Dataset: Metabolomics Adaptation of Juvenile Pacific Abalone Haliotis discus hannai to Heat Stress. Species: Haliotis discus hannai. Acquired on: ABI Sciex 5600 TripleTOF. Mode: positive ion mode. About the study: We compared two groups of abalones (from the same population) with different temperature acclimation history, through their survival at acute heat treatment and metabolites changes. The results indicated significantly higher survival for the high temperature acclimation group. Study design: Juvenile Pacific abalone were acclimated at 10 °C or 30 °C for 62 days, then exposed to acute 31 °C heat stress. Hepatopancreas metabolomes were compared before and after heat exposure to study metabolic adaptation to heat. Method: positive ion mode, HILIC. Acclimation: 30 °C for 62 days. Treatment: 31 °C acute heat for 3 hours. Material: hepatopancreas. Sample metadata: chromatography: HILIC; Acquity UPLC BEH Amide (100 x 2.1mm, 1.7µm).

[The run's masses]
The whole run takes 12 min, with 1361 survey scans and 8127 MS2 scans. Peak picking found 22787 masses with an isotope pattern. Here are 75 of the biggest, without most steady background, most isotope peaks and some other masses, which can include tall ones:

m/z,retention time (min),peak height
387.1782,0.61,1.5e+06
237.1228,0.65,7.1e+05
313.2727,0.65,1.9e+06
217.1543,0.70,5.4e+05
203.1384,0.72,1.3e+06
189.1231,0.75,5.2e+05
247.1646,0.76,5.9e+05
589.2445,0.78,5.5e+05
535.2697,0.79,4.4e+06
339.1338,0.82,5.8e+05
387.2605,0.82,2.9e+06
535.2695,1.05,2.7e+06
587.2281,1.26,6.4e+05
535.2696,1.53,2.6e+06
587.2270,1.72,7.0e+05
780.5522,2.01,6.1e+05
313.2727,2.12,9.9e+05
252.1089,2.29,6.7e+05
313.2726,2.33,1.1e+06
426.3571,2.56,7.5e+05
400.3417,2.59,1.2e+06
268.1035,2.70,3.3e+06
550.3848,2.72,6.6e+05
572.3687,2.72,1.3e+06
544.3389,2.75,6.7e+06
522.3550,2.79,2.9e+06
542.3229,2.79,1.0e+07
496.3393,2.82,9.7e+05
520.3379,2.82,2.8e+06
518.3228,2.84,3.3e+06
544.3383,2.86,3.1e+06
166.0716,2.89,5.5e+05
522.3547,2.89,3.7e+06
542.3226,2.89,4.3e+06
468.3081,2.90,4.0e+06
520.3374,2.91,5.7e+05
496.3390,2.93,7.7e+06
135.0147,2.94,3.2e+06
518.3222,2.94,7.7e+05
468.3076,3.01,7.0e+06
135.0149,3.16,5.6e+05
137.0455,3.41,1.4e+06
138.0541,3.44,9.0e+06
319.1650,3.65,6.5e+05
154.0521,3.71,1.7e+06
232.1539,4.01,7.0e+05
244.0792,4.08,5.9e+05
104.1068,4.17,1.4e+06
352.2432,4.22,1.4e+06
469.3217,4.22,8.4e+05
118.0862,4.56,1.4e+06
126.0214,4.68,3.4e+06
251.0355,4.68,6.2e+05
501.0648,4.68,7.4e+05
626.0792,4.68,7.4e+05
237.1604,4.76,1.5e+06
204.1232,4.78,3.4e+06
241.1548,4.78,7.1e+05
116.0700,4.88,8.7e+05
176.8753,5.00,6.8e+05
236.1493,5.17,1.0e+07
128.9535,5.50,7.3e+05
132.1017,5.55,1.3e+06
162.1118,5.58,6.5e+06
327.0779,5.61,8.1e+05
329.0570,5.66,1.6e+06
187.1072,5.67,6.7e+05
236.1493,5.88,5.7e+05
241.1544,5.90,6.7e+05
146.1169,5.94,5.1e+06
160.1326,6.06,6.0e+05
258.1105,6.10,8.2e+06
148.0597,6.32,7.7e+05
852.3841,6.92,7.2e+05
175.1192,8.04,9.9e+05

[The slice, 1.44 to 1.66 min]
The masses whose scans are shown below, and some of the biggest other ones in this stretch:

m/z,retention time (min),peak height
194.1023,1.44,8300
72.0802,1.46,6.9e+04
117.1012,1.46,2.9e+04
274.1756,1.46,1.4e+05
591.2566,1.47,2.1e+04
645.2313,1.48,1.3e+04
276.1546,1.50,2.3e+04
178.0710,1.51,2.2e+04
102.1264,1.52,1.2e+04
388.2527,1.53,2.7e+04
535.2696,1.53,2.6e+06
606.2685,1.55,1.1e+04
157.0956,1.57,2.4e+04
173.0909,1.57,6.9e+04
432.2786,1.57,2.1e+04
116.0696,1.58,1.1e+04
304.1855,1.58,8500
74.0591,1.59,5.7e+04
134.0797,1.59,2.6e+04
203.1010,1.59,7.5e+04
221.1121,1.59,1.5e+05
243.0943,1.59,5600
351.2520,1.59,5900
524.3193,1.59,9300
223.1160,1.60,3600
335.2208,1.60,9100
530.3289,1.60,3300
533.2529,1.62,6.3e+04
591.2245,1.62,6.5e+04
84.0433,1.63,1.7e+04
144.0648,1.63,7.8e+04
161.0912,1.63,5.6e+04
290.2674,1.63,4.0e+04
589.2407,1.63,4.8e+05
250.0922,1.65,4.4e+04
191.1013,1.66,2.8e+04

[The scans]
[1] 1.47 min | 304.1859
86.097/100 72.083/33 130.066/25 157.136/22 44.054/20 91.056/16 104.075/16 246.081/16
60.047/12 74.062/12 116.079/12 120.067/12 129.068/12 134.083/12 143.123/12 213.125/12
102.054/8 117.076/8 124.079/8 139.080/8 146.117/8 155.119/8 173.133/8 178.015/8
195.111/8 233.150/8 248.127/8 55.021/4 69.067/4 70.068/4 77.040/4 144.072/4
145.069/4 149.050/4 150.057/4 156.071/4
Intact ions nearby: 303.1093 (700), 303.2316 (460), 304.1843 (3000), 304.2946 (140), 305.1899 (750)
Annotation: Ion formula probably C13H26N3O5+. This spectrum alone may not be enough to confirm it.
Assigned peaks: 72.083 = C4H10N+; 77.040 = C6H5+; 86.097 = C5H12N+; 91.056 = C7H7+; 102.054 = C4H8NO2+; 120.067 = C4H10NO3+ (C9H16N2O2 lost); 129.068 = C5H9N2O2+ (C8H17NO3 lost); 130.066 = C9H8N+; 134.083 = C5H12NO3+ (C8H14N2O2 lost); 146.117 = C7H16NO2+ (C6H10N2O3 lost); 150.057 = C8H8NO2+; 155.119 = C8H15N2O+ (C5H11NO4 lost); 157.136 = C8H17N2O+ (C5H9NO4 lost); 213.125 = C10H17N2O3+ (C3H9NO2 lost); 233.150 = C10H21N2O4+ (C3H5NO lost); 248.127 = C9H18N3O5+ (C4H8 lost)

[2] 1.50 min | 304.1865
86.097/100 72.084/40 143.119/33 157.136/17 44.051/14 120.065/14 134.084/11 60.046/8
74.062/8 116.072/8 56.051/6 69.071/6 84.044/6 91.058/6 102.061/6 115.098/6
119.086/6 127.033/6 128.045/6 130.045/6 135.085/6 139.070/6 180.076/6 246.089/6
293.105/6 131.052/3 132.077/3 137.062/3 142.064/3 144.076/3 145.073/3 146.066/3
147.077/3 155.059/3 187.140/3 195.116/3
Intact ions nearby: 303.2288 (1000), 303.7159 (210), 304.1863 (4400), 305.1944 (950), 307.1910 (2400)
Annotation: Ion formula probably C13H26N3O5+. This spectrum alone may not be enough to confirm it.
Assigned peaks: 44.051 = C2H6N+; 56.051 = C3H6N+; 60.046 = C2H6NO+; 69.071 = C5H9+; 84.044 = C4H6NO+; 86.097 = C5H12N+; 116.072 = C5H10NO2+ (C8H16N2O3 lost); 119.086 = C9H11+; 120.065 = C4H10NO3+ (C9H16N2O2 lost); 128.045 = C4H6N3O2+ (C9H20O3 lost); 143.119 = C7H15N2O+ (C6H11NO4 lost); 157.136 = C8H17N2O+ (C5H9NO4 lost)

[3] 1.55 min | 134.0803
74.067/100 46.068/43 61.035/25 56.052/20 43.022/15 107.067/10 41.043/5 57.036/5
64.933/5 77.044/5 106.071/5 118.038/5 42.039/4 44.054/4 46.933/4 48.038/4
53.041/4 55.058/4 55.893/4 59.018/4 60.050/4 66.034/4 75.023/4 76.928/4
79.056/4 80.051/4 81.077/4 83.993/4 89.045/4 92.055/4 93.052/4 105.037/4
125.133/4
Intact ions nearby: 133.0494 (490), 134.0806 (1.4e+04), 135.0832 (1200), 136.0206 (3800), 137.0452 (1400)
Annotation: Ion formula probably C5H12NO3+. Possibly formed in the source. Much of the strong signal is not assigned to this ion.

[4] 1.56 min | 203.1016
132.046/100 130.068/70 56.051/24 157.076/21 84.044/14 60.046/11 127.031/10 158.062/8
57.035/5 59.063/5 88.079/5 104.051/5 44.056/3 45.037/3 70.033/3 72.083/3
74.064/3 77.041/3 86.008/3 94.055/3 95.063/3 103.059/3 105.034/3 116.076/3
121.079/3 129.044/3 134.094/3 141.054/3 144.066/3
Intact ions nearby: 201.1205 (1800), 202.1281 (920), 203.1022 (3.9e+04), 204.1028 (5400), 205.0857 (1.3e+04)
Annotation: Ion C8H15N2O4+, likely [M+H-H2O]+ of C8H16N2O5; structure open. Likely class: Carboxylic acids and derivatives. Another ion of the same compound would help confirm this.
Assigned peaks: 56.051 = C3H6N+ (C5H9NO4 lost); 57.035 = C3H5O+ (C5H10N2O3 lost); 60.046 = C2H6NO+ (C6H9NO3 lost); 84.044 = C4H6NO+ (C4H9NO3 lost); 104.051 = C7H6N+; 132.046 = C8H6NO+

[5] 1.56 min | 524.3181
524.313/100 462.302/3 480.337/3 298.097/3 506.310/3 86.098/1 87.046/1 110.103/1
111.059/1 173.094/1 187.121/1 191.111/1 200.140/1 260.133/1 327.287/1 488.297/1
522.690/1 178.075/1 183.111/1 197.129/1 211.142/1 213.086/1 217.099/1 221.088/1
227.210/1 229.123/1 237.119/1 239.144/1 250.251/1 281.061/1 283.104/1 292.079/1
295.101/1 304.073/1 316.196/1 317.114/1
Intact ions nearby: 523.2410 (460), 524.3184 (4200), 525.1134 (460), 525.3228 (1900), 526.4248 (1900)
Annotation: Precursor loses CO2 to 480.337. Low-mass fragments fit 86.098 C5H12N+.

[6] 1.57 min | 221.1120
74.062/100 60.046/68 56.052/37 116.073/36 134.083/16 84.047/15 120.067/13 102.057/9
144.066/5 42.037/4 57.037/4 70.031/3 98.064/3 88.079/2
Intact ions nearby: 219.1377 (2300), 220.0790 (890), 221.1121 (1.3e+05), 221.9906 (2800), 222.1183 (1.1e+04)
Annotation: Ion C8H17N2O5+, likely [M+H]+ of C8H16N2O5; structure open. Much of the strong signal is not assigned to this ion.

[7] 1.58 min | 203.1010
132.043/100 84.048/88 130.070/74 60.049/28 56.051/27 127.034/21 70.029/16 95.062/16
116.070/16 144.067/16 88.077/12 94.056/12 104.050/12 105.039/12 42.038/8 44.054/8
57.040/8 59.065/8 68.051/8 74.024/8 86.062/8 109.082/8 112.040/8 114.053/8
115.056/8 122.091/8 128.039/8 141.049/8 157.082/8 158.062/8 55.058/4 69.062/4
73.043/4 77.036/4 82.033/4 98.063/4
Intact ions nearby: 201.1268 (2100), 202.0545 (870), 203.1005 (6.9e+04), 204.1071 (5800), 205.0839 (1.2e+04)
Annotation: Ion formula C8H15N2O4+; adduct and structure open. Another ion of the same compound would help confirm this. Much of the strong signal is not assigned to this ion.

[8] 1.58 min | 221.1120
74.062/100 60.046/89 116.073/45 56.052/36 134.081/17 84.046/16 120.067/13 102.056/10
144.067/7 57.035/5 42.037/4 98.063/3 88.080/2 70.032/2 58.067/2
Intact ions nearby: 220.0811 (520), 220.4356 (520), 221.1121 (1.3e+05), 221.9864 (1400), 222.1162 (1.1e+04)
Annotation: Ion C8H17N2O5+, likely [M+H]+ of C8H16N2O5; structure open. Likely class: Carboxylic acids and derivatives.
Assigned peaks: 57.035 = C3H5O+ (C5H12N2O4 lost); 60.046 = C2H6NO+ (C6H11NO4 lost); 84.046 = C4H6NO+ (C4H11NO4 lost); 102.056 = C4H8NO2+ (C4H9NO3 lost); 116.073 = C5H10NO2+ (C3H7NO3 lost); 120.067 = C4H10NO3+ (C4H7NO2 lost); 134.081 = C5H12NO3+ (C3H5NO2 lost); 144.067 = C6H10NO3+ (C2H7NO2 lost)

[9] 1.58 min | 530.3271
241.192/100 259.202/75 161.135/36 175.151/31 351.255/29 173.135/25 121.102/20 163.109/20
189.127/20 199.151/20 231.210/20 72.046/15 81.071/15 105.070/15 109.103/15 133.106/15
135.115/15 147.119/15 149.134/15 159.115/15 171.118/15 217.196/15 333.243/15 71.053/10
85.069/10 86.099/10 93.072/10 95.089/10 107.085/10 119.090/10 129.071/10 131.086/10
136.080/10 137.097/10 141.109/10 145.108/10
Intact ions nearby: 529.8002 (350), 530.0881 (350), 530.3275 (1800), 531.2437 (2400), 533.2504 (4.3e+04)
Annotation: Ion C27H48NO9+, likely [M+NH4]+ of C27H44O9; structure open.

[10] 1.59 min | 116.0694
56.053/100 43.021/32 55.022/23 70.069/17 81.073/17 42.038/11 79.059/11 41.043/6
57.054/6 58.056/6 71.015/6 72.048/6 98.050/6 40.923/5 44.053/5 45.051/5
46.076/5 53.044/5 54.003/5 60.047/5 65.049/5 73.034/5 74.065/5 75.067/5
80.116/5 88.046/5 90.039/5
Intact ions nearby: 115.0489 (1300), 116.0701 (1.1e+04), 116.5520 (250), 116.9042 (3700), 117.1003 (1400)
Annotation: Ion formula probably C5H10NO2+. Possibly formed in the source. Much of the strong signal is not assigned to this ion.

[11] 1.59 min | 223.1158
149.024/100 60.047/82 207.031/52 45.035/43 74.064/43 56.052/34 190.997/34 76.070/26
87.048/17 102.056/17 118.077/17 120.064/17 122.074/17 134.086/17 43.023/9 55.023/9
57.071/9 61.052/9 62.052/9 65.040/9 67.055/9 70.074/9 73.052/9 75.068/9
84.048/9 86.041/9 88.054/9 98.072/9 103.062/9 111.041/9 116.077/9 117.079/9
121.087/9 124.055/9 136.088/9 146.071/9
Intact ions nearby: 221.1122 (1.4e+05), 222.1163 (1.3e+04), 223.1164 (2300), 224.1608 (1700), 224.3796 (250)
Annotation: Low-mass fragments fit 102.056 C4H8NO2+, 67.055 C5H7+, 65.040 C5H5+, 57.071 C4H9+, 45.035 C2H5O+.

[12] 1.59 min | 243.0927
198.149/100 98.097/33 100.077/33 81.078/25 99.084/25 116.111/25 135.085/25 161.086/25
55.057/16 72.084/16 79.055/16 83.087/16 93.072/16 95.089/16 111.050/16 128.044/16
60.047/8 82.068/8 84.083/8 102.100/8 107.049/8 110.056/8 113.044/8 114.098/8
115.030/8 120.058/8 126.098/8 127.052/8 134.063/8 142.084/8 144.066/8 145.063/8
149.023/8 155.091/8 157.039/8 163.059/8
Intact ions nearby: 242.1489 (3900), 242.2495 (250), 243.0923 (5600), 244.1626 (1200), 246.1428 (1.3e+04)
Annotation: Comes out with scan 6, and the two masses fit one molecule, C8H16N2O5, as [M+H]+ there and [M+Na]+ here. That would make the ion C8H16N2NaO5+.

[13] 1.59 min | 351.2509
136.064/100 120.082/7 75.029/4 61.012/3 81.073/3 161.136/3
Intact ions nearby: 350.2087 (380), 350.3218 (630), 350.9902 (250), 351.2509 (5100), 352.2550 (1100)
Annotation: Appears at about the same time as scan 9, whose fragments include this mass, so it may be a piece formed before the scan. Without that clue: Ion formula probably C21H35O4+. This spectrum alone may not be enough to confirm it. Much of the strong signal is not assigned to this ion.

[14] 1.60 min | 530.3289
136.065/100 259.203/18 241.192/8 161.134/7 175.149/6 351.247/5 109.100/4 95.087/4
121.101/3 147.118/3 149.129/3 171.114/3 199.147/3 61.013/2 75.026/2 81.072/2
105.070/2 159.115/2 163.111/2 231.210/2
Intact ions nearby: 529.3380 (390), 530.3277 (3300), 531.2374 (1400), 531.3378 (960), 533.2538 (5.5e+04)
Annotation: Ion formula C27H48NO9+; adduct and structure open. A better scan would help confirm this. Much of the strong signal is not assigned to this ion.

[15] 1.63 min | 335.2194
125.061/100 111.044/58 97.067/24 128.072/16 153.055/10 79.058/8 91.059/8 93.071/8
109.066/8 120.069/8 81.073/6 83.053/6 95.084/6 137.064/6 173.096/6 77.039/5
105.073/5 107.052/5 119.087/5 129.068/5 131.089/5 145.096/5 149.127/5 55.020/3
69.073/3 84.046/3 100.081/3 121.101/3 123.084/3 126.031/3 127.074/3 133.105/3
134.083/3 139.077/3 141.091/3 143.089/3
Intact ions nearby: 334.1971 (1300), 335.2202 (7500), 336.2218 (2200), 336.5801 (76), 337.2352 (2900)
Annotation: Ion formula probably C20H31O4+. A better scan would help confirm this.
Chance of each structure for C20H30O4 [M+H]+: CC(C)C1(O)C=C2C(=O)CC3C(C)(C(=O)O)CCCC3(C)C2CC1 (10%); not listed (90%)
Assigned peaks: 77.039 = C6H5+; 93.071 = C7H9+; 107.052 = C7H7O+; 109.066 = C7H9O+; 111.044 = C6H7O2+; 119.087 = C9H11+; 125.061 = C7H9O2+; 153.055 = C8H9O3+ (C12H22O lost); 173.096 = C12H13O+ (C8H18O3 lost)

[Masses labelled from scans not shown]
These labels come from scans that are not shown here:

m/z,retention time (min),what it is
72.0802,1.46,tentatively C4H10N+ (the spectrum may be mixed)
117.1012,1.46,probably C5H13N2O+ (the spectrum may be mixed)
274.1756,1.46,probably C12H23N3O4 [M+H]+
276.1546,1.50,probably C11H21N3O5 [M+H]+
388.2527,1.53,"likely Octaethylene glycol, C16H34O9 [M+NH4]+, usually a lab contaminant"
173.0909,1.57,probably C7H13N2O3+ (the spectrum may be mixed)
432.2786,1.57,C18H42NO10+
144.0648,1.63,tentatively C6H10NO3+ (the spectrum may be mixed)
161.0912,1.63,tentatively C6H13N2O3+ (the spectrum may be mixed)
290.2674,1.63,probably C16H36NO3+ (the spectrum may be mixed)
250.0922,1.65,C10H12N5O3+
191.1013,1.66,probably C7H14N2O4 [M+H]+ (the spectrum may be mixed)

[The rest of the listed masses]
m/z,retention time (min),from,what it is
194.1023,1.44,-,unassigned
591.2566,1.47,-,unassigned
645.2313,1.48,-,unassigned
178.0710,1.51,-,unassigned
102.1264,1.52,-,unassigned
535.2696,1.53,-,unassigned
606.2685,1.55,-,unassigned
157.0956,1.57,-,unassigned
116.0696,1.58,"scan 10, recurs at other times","tentatively C5H10NO2+ (the spectrum may be mixed) (perhaps background, or a peak's tail)"
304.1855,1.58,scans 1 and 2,tentatively C13H26N3O5+
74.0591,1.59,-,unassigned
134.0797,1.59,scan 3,tentatively C5H12NO3+ (the spectrum may be mixed)
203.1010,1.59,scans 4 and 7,probably C8H16N2O5 [M+H-H2O]+
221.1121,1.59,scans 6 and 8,probably C8H16N2O5 [M+H]+ (the spectrum may be mixed)
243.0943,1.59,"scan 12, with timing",probably [M+Na]+ of the molecule that gives 221.1121 (C8H16N2O5)
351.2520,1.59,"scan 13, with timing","C21H35O4+, probably an in-source fragment of the molecule that gives 530.3289 (C27H44O9)"
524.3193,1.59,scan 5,unassigned
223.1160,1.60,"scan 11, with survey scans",probably an isotope peak of 221.1121
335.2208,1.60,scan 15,tentatively C20H31O4+
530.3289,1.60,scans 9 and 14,probably C27H44O9 [M+NH4]+
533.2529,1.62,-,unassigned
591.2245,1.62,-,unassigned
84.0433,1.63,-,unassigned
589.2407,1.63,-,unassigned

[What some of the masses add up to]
- At 1.59 min, 2 masses probably come from one molecule, C8H16N2O5: 221.1121 [M+H]+ and 243.0943 [M+Na]+.
- At 1.60 min, 2 masses probably come from one molecule, C27H44O9: 530.3289 [M+NH4]+ and 351.2520 fragment.